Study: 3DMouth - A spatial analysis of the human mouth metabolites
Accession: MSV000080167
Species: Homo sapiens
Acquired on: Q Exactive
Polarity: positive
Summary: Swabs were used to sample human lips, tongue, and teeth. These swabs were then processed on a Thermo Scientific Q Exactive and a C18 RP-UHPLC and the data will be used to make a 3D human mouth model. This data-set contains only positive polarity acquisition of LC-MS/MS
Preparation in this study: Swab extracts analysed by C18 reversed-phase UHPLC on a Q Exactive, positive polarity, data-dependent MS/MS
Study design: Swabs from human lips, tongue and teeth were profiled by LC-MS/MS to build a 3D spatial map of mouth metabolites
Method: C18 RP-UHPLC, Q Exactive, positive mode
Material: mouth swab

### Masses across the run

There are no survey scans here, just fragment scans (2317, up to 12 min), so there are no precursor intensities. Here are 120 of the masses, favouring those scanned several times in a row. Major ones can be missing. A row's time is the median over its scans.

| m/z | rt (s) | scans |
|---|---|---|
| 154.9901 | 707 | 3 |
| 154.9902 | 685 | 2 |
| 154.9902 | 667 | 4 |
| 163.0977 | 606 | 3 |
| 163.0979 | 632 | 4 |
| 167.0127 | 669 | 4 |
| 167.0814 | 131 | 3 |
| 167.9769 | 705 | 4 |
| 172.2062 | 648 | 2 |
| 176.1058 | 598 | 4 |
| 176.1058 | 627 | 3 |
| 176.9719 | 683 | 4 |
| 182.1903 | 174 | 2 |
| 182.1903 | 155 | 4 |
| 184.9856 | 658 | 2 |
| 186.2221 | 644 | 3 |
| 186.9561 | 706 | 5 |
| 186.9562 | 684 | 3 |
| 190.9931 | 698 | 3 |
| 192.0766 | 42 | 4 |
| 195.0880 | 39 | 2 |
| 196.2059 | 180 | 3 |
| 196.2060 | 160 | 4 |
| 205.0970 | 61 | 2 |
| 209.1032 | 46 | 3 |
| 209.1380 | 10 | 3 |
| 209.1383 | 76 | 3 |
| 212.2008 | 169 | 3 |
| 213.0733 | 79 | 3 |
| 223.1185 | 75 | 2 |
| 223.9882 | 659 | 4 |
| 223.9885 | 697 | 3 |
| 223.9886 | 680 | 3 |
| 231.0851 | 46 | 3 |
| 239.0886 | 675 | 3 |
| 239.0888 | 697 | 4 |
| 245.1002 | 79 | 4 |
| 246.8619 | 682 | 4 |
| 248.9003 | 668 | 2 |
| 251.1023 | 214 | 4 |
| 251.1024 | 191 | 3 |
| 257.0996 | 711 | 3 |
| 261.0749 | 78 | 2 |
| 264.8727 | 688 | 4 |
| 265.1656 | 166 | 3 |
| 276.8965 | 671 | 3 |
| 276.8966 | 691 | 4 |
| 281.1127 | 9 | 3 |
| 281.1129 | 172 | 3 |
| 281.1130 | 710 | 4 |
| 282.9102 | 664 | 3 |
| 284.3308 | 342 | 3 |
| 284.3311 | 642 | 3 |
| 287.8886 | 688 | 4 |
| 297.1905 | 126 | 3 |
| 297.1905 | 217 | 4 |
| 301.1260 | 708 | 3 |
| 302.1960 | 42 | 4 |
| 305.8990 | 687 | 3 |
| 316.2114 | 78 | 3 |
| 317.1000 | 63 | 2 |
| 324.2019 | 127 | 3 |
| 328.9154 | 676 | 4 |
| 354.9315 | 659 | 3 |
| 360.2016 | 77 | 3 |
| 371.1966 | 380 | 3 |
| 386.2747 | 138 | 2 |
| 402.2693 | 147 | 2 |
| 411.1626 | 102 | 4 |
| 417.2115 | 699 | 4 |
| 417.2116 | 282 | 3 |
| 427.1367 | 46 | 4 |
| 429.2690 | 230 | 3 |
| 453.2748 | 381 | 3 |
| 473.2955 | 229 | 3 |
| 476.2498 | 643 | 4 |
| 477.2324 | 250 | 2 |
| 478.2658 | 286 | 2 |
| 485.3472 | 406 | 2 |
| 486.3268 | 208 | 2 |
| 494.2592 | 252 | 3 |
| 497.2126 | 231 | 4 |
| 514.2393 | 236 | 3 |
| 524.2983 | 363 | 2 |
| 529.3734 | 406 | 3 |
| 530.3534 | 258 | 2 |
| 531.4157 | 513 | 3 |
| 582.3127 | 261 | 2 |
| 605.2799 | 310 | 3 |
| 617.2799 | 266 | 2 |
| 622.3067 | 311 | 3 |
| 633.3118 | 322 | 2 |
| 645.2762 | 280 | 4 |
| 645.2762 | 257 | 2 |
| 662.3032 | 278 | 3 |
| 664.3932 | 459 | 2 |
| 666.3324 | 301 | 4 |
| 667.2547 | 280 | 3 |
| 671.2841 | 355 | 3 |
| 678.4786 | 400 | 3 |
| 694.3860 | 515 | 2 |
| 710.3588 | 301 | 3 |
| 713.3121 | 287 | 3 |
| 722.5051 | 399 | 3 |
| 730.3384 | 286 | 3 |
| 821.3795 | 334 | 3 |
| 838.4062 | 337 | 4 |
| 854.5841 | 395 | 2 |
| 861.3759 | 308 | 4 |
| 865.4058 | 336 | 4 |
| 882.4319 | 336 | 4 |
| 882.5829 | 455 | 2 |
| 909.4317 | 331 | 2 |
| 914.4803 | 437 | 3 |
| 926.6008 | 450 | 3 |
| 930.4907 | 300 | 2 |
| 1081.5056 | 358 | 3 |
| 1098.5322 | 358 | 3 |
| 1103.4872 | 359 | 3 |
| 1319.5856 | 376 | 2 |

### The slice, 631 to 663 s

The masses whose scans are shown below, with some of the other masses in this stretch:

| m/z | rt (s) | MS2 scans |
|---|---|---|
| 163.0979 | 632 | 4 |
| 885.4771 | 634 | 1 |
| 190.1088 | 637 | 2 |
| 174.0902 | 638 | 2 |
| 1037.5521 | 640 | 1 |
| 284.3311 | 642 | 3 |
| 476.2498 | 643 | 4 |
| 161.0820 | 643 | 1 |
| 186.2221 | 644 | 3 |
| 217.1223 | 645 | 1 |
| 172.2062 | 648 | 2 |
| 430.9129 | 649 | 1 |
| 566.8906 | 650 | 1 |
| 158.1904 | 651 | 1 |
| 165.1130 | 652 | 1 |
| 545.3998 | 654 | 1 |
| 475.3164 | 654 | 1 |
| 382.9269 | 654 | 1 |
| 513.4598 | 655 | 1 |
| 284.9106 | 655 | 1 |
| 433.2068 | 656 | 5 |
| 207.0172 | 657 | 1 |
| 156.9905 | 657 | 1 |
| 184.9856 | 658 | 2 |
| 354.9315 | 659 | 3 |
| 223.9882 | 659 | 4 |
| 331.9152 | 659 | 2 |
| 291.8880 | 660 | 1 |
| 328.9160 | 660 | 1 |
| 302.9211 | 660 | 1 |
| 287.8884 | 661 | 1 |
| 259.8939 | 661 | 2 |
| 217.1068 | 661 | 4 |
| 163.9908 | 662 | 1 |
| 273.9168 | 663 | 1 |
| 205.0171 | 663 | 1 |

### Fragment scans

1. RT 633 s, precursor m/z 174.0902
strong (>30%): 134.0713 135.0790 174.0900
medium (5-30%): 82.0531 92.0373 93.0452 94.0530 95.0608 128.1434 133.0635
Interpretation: No confident formula. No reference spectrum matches.

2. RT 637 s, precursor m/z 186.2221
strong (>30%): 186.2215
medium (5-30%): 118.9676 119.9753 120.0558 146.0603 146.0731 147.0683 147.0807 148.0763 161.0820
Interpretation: Best ion formula, uncertain: C12H28N+. May be an in-source fragment.

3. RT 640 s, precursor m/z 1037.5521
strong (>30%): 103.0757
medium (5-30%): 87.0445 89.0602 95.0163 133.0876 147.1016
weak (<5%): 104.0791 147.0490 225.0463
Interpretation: Low-mass fragments fit 89.0602 C4H9O2+, 87.0445 C4H7O2+. No confident formula. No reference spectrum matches.

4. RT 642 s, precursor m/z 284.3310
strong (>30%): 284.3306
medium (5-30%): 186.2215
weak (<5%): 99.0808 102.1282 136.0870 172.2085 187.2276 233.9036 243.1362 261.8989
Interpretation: Best ion formula, uncertain: C19H42N+. A better scan would help confirm this.
Fragment ions:
  m/z 102.1282 C6H16N+ (loss of C13H26)
  m/z 186.2215 C12H28N+ (loss of C7H14)
  m/z 284.3306 C19H42N+ precursor

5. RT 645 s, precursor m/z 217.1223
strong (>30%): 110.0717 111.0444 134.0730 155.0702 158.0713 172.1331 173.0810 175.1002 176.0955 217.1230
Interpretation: Best ion formula, uncertain: C14H17O2+. This spectrum alone may not be enough to confirm it. Much of the strong signal is not assigned to this ion.

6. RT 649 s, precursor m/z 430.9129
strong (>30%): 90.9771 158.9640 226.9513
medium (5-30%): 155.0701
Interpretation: Reads as salt cluster ion.

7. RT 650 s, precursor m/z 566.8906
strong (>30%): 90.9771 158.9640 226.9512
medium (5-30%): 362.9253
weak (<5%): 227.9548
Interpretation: Reads as salt cluster ion.

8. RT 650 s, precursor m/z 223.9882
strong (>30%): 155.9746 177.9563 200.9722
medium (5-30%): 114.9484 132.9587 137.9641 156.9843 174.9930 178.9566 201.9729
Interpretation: Reads as inorganic or metal-containing ion.

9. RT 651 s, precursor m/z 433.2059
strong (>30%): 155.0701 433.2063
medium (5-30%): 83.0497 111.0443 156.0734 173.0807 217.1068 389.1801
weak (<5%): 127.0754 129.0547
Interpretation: [M+H]+ of C20H32O10; best candidate, uncertain: 1,4,7,14,17,20-hexaoxacyclohexacosane-8,13,21,26-tetrone, O=C1CCCCC(=O)OCCOCCOC(=O)CCCCC(=O)OCCOCCO1. Likely class: Carboxylic acids and derivatives.
Candidates for C20H32O10 [M+H]+, with the chance of each:
  1,4,7,14,17,20-hexaoxacyclohexacosane-8,13,21,26-tetrone, O=C1CCCCC(=O)OCCOCCOC(=O)CCCCC(=O)OCCOCCO1: 0.67
  none of these: 0.33
Fragment ions:
  m/z 83.0497 C5H7O+
  m/z 111.0443 C6H7O2+
  m/z 127.0754 C7H11O2+
  m/z 129.0547 C6H9O3+
  m/z 217.1068 C10H17O5+
  m/z 389.1801 C18H29O9+ (loss of C2H4O)
  m/z 433.2063 C20H33O10+ precursor

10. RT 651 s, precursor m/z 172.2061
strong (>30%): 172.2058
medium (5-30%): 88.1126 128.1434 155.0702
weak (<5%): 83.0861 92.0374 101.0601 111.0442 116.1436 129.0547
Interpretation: Likely formula C11H25N ([M+H]+, ion C11H26N+). Likely class: Organonitrogen compounds.
Fragment ions:
  m/z 83.0861 C6H11+
  m/z 88.1126 C5H14N+ (loss of C6H12)
  m/z 116.1436 C7H18N+ (loss of C4H8)
  m/z 128.1434 C8H18N+ (loss of C3H8)
  m/z 172.2058 C11H26N+ precursor

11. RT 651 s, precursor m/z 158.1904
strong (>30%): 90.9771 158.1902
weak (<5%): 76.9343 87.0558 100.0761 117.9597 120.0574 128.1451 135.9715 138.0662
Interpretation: Reads as inorganic or metal-containing ion. A better scan would help confirm this.

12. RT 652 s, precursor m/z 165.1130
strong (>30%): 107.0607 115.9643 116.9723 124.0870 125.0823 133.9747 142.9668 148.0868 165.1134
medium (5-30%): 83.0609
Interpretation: Best ion formula, uncertain: C8H13N4+.
Fragment ions:
  m/z 83.0609 C4H7N2+ (loss of C4H6N2)
  m/z 107.0607 C6H7N2+ (loss of C2H6N2)
  m/z 124.0870 C6H10N3+ (loss of C2H3N)
  m/z 125.0823 C5H9N4+ (loss of C3H4)
  m/z 148.0868 C8H10N3+ (loss of NH3)
  m/z 165.1134 C8H13N4+ precursor

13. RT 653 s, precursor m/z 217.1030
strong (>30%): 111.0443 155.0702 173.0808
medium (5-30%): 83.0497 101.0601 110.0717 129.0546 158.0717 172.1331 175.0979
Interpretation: Low-mass fragments fit 83.0497 C5H7O+. No confident formula. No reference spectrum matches.

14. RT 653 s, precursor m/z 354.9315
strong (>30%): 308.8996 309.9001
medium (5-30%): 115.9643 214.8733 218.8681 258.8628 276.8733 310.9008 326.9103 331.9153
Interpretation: Reads as inorganic or metal-containing ion.

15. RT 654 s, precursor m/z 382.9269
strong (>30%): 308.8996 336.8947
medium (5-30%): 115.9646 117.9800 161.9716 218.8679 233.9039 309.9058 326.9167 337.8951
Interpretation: Reads as inorganic or metal-containing ion.

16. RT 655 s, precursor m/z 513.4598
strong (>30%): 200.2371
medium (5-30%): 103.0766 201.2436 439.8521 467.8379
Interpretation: Low-mass fragments fit 103.0766 C5H11O2+. Candidate ion formulas, none certain: C30H61N2O4+ 0.21. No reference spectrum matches.

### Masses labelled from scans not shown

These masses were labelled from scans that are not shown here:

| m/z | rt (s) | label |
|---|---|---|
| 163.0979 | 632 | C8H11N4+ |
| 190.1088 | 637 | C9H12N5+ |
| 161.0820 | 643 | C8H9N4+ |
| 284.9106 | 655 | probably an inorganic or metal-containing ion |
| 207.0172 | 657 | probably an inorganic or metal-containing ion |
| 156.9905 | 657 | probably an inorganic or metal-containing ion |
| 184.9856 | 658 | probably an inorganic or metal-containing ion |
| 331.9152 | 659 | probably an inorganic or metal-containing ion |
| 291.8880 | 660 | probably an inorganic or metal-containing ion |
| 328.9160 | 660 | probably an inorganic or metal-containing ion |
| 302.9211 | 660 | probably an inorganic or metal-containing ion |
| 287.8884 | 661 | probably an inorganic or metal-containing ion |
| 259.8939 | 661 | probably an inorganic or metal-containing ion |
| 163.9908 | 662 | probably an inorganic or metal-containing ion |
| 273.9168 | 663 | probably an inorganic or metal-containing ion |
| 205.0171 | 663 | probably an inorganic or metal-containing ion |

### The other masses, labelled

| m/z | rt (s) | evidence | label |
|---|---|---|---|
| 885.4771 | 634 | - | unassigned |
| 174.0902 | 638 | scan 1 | unassigned |
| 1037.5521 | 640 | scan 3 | unassigned |
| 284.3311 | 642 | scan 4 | tentatively C19H42N+ |
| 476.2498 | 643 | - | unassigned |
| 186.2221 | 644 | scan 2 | tentatively C12H28N+ |
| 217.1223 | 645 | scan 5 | tentatively C14H17O2+ (the spectrum may be mixed) |
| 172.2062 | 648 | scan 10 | probably C11H25N [M+H]+ |
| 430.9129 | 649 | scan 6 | probably a salt cluster ion |
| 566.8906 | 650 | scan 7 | probably a salt cluster ion |
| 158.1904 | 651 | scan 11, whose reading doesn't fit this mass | unassigned |
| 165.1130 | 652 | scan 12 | tentatively C8H13N4+ |
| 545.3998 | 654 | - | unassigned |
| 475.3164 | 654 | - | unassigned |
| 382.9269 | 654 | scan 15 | probably an inorganic or metal-containing ion |
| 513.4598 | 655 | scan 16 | unassigned |
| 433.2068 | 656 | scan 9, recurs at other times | tentatively 1,4,7,14,17,20-hexaoxacyclohexacosane-8,13,21,26-tetrone, C20H32O10 [M+H]+, usually a lab contaminant (perhaps background, or a peak's tail) |
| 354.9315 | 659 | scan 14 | probably an inorganic or metal-containing ion |
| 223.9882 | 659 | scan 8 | probably an inorganic or metal-containing ion |
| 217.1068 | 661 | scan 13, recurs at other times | unassigned (perhaps background, or a peak's tail) |